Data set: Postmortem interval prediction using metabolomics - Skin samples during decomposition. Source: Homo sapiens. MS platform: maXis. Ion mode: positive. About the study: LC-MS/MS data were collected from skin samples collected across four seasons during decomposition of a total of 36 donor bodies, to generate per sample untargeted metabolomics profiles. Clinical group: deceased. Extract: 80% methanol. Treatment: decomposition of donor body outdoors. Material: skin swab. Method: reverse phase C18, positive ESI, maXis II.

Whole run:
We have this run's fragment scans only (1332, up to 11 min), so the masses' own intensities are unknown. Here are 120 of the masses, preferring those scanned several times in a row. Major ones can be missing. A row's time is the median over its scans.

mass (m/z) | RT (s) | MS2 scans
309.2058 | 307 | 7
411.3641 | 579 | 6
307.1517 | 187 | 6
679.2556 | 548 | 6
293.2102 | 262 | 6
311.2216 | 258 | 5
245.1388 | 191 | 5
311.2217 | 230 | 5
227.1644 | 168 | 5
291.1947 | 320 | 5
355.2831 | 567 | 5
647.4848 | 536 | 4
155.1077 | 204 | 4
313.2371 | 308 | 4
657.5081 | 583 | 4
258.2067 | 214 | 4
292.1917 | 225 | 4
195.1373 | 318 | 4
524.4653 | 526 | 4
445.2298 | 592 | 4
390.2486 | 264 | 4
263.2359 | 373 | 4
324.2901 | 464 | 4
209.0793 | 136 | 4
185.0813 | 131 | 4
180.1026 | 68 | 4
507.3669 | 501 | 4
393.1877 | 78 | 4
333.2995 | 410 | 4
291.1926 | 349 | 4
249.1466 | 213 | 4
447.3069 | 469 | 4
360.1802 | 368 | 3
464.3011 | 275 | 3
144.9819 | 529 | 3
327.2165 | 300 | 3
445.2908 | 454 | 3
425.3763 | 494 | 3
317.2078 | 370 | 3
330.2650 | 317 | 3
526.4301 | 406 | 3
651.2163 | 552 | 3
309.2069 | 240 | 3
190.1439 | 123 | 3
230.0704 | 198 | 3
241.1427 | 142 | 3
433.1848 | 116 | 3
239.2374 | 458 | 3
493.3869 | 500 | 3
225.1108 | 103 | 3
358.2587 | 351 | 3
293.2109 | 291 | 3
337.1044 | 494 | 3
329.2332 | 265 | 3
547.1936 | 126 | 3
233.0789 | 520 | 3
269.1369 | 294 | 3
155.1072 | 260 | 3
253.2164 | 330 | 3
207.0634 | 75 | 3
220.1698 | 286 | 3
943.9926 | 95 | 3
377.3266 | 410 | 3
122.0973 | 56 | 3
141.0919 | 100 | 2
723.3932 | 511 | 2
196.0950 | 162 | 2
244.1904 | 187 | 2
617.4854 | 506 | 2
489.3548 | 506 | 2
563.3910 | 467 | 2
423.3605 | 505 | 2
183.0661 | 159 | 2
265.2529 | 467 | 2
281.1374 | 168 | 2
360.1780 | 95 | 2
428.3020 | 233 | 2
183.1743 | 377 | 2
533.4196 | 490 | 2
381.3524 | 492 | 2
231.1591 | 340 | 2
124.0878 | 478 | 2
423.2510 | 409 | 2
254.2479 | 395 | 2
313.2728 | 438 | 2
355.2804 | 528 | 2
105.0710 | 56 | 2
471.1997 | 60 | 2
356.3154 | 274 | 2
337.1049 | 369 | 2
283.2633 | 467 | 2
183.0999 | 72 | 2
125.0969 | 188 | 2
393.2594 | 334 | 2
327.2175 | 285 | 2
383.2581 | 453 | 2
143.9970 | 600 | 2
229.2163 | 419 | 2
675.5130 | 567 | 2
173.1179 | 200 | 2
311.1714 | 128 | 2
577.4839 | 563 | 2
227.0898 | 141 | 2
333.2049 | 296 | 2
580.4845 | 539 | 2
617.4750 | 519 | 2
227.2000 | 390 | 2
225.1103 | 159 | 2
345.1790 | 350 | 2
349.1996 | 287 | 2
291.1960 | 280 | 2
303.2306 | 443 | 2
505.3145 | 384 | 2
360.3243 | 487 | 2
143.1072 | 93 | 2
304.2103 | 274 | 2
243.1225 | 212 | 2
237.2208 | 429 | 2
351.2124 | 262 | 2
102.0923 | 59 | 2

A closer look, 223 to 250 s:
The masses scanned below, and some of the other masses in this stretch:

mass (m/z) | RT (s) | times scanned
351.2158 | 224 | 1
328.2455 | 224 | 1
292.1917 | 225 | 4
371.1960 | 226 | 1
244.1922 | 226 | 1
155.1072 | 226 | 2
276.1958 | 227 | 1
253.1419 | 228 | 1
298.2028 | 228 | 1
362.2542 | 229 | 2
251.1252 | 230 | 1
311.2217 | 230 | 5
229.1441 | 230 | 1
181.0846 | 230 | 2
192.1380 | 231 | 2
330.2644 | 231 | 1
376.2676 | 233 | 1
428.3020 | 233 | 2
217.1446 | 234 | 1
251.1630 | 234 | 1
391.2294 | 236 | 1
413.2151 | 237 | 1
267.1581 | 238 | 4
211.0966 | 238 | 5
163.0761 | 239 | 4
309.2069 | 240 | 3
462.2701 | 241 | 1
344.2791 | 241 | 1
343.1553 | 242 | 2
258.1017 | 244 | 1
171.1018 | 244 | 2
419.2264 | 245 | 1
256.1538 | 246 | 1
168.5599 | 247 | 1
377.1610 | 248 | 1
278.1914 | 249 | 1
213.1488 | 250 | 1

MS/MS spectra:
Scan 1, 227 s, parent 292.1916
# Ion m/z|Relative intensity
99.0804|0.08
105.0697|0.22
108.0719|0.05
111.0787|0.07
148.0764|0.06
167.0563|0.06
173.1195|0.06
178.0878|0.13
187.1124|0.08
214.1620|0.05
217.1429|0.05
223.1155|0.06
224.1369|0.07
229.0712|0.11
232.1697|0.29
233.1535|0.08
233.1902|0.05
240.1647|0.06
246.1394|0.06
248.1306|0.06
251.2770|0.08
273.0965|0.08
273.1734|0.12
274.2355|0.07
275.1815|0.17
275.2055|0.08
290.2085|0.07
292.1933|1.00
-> Best ion formula, uncertain: C17H26NO3+. A better scan would help confirm this.

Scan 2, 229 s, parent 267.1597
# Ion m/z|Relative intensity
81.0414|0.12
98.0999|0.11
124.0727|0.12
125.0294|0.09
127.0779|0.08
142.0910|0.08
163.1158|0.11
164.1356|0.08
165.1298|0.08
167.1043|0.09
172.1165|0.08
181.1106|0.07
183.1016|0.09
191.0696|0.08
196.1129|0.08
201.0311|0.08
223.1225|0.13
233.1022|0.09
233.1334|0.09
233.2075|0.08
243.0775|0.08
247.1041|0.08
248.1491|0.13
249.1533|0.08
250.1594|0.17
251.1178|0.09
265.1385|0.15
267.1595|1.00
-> Best ion formula, uncertain: C15H23O4+. A better scan would help confirm this.

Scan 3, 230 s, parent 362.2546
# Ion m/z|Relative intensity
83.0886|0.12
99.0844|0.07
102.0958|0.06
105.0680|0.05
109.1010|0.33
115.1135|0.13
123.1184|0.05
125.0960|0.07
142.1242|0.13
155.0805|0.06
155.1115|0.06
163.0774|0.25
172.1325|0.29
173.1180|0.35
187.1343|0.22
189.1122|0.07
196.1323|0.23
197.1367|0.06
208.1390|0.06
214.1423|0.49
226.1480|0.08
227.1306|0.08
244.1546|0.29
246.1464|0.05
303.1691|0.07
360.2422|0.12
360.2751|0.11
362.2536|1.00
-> Low-mass fragments fit 142.1242 C8H16NO+, 123.1184 C9H15+, 115.1135 C7H15O+. Candidate ion formulas, none certain: C18H36NO6+ 0.40. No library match.

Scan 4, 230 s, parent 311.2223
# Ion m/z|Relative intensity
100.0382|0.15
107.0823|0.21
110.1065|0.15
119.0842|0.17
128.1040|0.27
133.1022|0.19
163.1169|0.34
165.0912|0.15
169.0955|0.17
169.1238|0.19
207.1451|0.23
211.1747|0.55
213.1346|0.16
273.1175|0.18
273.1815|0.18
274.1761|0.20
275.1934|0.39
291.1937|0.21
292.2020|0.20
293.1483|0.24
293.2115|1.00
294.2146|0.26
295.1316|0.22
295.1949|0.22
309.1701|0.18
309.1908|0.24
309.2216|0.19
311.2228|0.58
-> Best ion formula, uncertain: C18H31O4+. A better scan would help confirm this. Some main peaks are unassigned, so the spectrum may be mixed.

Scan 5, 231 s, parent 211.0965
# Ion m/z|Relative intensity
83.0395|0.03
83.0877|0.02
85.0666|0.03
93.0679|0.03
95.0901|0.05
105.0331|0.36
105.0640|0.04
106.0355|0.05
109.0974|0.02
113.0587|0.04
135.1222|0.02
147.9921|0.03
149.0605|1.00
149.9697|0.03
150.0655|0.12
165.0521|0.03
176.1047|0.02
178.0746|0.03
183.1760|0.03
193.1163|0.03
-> [M+H]+ of C11H14O4, probably 2-(2-Hydroxyethoxy)ethyl benzoate, O=C(OCCOCCO)c1ccccc1. (p = 0.76). Class: Benzene and substituted derivatives. A better scan would help confirm this.
Assigned peaks: 105.0331 C7H5O+ benzoyl; 113.0587 C6H9O2+ loss of C5H6O2; 149.0605 C9H9O2+ loss of C2H6O2
Structure candidates for C11H14O4 [M+H]+, most likely first: 2-(2-Hydroxyethoxy)ethyl benzoate, O=C(OCCOCCO)c1ccccc1 76%; other 24%

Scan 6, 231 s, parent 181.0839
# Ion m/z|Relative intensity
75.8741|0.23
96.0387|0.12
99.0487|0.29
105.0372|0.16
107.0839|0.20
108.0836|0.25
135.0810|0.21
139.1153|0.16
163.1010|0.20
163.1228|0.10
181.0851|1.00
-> Composition C10H13O3+; not identified further. A better scan would help confirm this.

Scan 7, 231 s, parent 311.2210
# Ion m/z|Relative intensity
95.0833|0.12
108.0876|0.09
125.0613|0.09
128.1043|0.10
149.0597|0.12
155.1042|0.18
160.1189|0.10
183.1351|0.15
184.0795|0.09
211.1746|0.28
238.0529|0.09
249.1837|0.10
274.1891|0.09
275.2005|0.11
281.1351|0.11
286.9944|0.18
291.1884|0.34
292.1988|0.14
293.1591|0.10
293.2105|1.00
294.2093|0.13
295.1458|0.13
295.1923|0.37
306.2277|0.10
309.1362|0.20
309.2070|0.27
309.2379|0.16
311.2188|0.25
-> Best ion formula, uncertain: C18H31O4+.

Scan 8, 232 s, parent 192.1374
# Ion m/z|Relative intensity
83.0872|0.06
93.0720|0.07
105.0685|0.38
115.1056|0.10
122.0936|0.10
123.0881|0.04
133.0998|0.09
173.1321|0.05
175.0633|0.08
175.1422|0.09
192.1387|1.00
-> Best ion formula, uncertain: C12H18NO+. (p = 0.73).
Assigned peaks: 83.0872 C6H11+; 105.0685 C8H9+ loss of C4H9NO; 133.0998 C10H13+ loss of C2H5NO; 192.1387 precursor

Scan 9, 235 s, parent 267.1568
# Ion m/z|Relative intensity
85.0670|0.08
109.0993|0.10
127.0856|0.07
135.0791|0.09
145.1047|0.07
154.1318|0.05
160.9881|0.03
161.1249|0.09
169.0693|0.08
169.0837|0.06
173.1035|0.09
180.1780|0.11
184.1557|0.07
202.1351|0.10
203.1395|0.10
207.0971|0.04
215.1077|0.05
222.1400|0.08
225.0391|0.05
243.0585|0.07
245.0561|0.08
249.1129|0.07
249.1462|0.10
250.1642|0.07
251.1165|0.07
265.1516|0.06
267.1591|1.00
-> Best ion formula, uncertain: C15H23O4+. A better scan would help confirm this.

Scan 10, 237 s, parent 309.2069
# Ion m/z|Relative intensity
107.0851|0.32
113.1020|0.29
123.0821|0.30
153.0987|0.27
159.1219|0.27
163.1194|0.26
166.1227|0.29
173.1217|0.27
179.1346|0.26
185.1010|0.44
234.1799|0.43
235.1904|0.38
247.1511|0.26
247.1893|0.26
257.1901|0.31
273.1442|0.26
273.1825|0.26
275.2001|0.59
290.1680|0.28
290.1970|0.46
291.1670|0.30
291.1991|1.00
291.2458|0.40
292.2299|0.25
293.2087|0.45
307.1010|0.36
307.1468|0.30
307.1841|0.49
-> Best ion formula, uncertain: C18H29O4+. A better scan would help confirm this.

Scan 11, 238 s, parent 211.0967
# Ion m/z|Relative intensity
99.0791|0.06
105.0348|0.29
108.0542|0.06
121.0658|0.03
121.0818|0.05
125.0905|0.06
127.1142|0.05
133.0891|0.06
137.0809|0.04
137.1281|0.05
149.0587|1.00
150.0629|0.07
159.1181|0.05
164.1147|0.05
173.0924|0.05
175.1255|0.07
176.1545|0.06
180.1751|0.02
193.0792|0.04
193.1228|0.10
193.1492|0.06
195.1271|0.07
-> [M+H]+ of C11H14O4, probably 2-(2-Hydroxyethoxy)ethyl benzoate, O=C(OCCOCCO)c1ccccc1. (p = 0.76). Class: Benzene and substituted derivatives. A better scan would help confirm this.
Assigned peaks: 99.0791 C6H11O+; 105.0348 C7H5O+ benzoyl; 149.0587 C9H9O2+ loss of C2H6O2
Structure candidates for C11H14O4 [M+H]+, most likely first: 2-(2-Hydroxyethoxy)ethyl benzoate, O=C(OCCOCCO)c1ccccc1 76%; other 24%

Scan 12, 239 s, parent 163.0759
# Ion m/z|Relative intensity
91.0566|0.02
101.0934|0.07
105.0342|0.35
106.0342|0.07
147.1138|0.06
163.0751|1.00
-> Best ion formula, uncertain: C10H11O2+. May be an in-source fragment. (p = 0.64).
Assigned peaks: 105.0342 C7H5O+ loss of C3H6O; 163.0751 precursor

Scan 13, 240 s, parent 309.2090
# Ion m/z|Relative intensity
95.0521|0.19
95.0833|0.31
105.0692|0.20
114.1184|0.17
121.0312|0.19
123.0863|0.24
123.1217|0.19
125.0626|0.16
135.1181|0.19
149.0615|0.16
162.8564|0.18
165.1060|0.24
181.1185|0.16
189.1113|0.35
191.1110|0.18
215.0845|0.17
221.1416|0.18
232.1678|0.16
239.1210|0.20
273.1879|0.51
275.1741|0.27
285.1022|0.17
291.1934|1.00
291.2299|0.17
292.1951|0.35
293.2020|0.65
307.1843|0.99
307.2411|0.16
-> Best ion formula, uncertain: C18H29O4+. A better scan would help confirm this. Some main peaks are unassigned, so the spectrum may be mixed.

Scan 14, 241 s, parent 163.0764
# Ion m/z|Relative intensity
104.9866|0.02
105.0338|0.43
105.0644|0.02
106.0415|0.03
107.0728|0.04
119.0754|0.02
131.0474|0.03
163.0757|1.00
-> Best ion formula, uncertain: C10H11O2+. May be an in-source fragment. (p = 0.78).
Assigned peaks: 105.0338 C7H5O+ loss of C3H6O; 163.0757 precursor

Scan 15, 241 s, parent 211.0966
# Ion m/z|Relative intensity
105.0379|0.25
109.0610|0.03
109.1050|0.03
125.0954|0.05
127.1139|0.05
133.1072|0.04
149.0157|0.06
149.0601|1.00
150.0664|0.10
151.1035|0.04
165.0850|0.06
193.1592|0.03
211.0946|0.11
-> [M+H]+ of C11H14O4, probably 2-(2-Hydroxyethoxy)ethyl benzoate, O=C(OCCOCCO)c1ccccc1. (p = 0.76). Class: Benzene and substituted derivatives. A better scan would help confirm this.
Assigned peaks: 125.0954 C8H13O+ loss of C3H2O3; 149.0601 C9H9O2+ loss of C2H6O2; 211.0946 precursor
Structure candidates for C11H14O4 [M+H]+, most likely first: 2-(2-Hydroxyethoxy)ethyl benzoate, O=C(OCCOCCO)c1ccccc1 76%; other 24%

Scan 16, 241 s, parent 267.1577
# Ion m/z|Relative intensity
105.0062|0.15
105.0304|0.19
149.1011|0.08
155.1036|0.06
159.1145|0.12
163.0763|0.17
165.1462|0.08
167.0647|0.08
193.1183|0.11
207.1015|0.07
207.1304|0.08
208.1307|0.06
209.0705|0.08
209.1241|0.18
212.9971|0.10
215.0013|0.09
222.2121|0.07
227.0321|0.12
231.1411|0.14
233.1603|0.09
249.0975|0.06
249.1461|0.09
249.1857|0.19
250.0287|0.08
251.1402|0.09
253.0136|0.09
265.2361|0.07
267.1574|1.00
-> Best ion formula, uncertain: C15H23O4+. A better scan would help confirm this.

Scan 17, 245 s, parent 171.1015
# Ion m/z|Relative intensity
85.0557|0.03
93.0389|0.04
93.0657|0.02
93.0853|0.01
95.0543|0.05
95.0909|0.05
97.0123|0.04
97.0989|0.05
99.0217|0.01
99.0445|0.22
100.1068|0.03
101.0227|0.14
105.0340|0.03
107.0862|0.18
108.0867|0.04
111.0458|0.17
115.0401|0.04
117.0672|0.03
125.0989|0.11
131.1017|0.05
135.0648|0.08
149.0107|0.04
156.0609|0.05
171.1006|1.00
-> Ion C9H15O3+, likely [M+H]+ of C9H14O3; structure open. (p = 0.72).
Assigned peaks: 99.0445 C5H7O2+ loss of C4H8O; 101.0227 C4H5O3+ loss of C5H10; 105.0340 C7H5O+; 107.0862 C8H11+ loss of CH2O2 + H2O; 111.0458 C6H7O2+ loss of C3H8O; 115.0401 C5H7O3+ loss of C4H8; 171.1006 precursor
Structure candidates for C9H14O3 [M+H]+, most likely first: 1,4,4-trimethyl-3,8-dioxabicyclo[3.2.1]octan-2-one, CC12CCC(O1)C(C)(C)OC2=O 6%; 5-methyl-3-(2-oxobutyl)-dihydrofuran-2-one, CCC(=O)CC1CC(C)OC1=O 5%; 3-(1-Hydroxy-2-methylproyl)-4-methyl-2(5H)-furanone, CC1=C(C(O)C(C)C)C(=O)OC1 5%; other 84%

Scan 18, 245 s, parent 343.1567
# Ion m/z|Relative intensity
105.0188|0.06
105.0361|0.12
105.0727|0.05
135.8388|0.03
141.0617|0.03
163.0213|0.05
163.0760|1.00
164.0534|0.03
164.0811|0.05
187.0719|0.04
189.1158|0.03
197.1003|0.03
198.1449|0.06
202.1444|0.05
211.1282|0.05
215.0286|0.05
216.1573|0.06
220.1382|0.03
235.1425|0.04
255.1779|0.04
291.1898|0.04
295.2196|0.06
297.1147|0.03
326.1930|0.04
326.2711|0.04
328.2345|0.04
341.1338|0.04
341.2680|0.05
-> Tentatively Di(propylene glycol) dibenzoate, CC(COCC(C)OC(=O)c1ccccc1)OC(=O)c1ccccc1 or a related isomer (C20H22O5, [M+H]+). A better scan would help confirm this. (p = 0.70).
Assigned peaks: 105.0188 C3H5O4+; 163.0760 C10H11O2+
Structure candidates for C20H22O5 [M+H]+, most likely first: Di(propylene glycol) dibenzoate, CC(COCC(C)OC(=O)c1ccccc1)OC(=O)c1ccccc1 39%; 2-(2-benzoyloxypropoxy)propyl benzoate, CC(COC(=O)c1ccccc1)OCC(C)OC(=O)c1ccccc1 4%; 3-(3-benzoyloxypropoxy)propyl benzoate, O=C(OCCCOCCCOC(=O)c1ccccc1)c1ccccc1 3%; other 54%

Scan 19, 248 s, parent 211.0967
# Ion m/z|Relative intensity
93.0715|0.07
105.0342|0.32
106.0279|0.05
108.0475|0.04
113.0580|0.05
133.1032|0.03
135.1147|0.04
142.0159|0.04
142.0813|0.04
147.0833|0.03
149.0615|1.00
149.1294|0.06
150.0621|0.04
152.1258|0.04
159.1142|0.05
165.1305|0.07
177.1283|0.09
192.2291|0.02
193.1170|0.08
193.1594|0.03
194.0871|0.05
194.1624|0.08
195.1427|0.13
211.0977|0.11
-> [M+H]+ of C11H14O4, probably 2-(2-Hydroxyethoxy)ethyl benzoate, O=C(OCCOCCO)c1ccccc1. (p = 0.70).
Assigned peaks: 93.0715 C7H9+; 105.0342 C7H5O+ benzoyl; 149.0615 C9H9O2+ loss of C2H6O2; 211.0977 precursor
Structure candidates for C11H14O4 [M+H]+, most likely first: 2-(2-Hydroxyethoxy)ethyl benzoate, O=C(OCCOCCO)c1ccccc1 70%; other 30%

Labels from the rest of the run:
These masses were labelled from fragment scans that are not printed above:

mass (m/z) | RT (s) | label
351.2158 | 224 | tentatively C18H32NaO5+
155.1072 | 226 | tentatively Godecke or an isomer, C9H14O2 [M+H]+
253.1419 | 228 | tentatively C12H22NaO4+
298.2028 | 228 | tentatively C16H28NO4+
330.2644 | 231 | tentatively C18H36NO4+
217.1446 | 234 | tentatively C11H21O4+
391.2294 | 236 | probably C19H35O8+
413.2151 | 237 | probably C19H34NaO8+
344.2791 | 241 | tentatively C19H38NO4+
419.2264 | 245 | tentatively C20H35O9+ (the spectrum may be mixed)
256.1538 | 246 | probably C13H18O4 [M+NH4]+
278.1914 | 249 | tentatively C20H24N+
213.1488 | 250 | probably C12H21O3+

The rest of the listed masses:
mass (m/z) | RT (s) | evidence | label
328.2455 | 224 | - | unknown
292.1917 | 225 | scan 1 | tentatively C17H26NO3+
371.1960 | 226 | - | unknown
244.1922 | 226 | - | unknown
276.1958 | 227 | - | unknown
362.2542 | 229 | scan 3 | unknown
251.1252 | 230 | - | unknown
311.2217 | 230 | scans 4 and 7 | tentatively C18H31O4+ (the spectrum may be mixed)
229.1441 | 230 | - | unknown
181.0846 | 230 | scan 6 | probably C10H13O3+
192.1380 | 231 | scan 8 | tentatively C12H18NO+
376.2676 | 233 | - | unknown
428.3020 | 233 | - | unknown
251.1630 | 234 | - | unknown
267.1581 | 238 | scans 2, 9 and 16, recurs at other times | tentatively C15H23O4+ (perhaps background, or a peak's tail)
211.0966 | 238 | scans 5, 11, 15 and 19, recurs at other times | likely 2-(2-Hydroxyethoxy)ethyl benzoate, C11H14O4 [M+H]+, usually a lab contaminant (perhaps background, or a peak's tail)
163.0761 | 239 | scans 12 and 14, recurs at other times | tentatively C10H11O2+ (perhaps background, or a peak's tail)
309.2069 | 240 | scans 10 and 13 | tentatively C18H29O4+
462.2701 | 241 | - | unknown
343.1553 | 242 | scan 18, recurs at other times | tentatively Di(propylene glycol) dibenzoate or an isomer, C20H22O5 [M+H]+, usually a lab contaminant (perhaps background, or a peak's tail)
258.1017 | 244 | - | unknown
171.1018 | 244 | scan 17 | probably C9H14O3 [M+H]+
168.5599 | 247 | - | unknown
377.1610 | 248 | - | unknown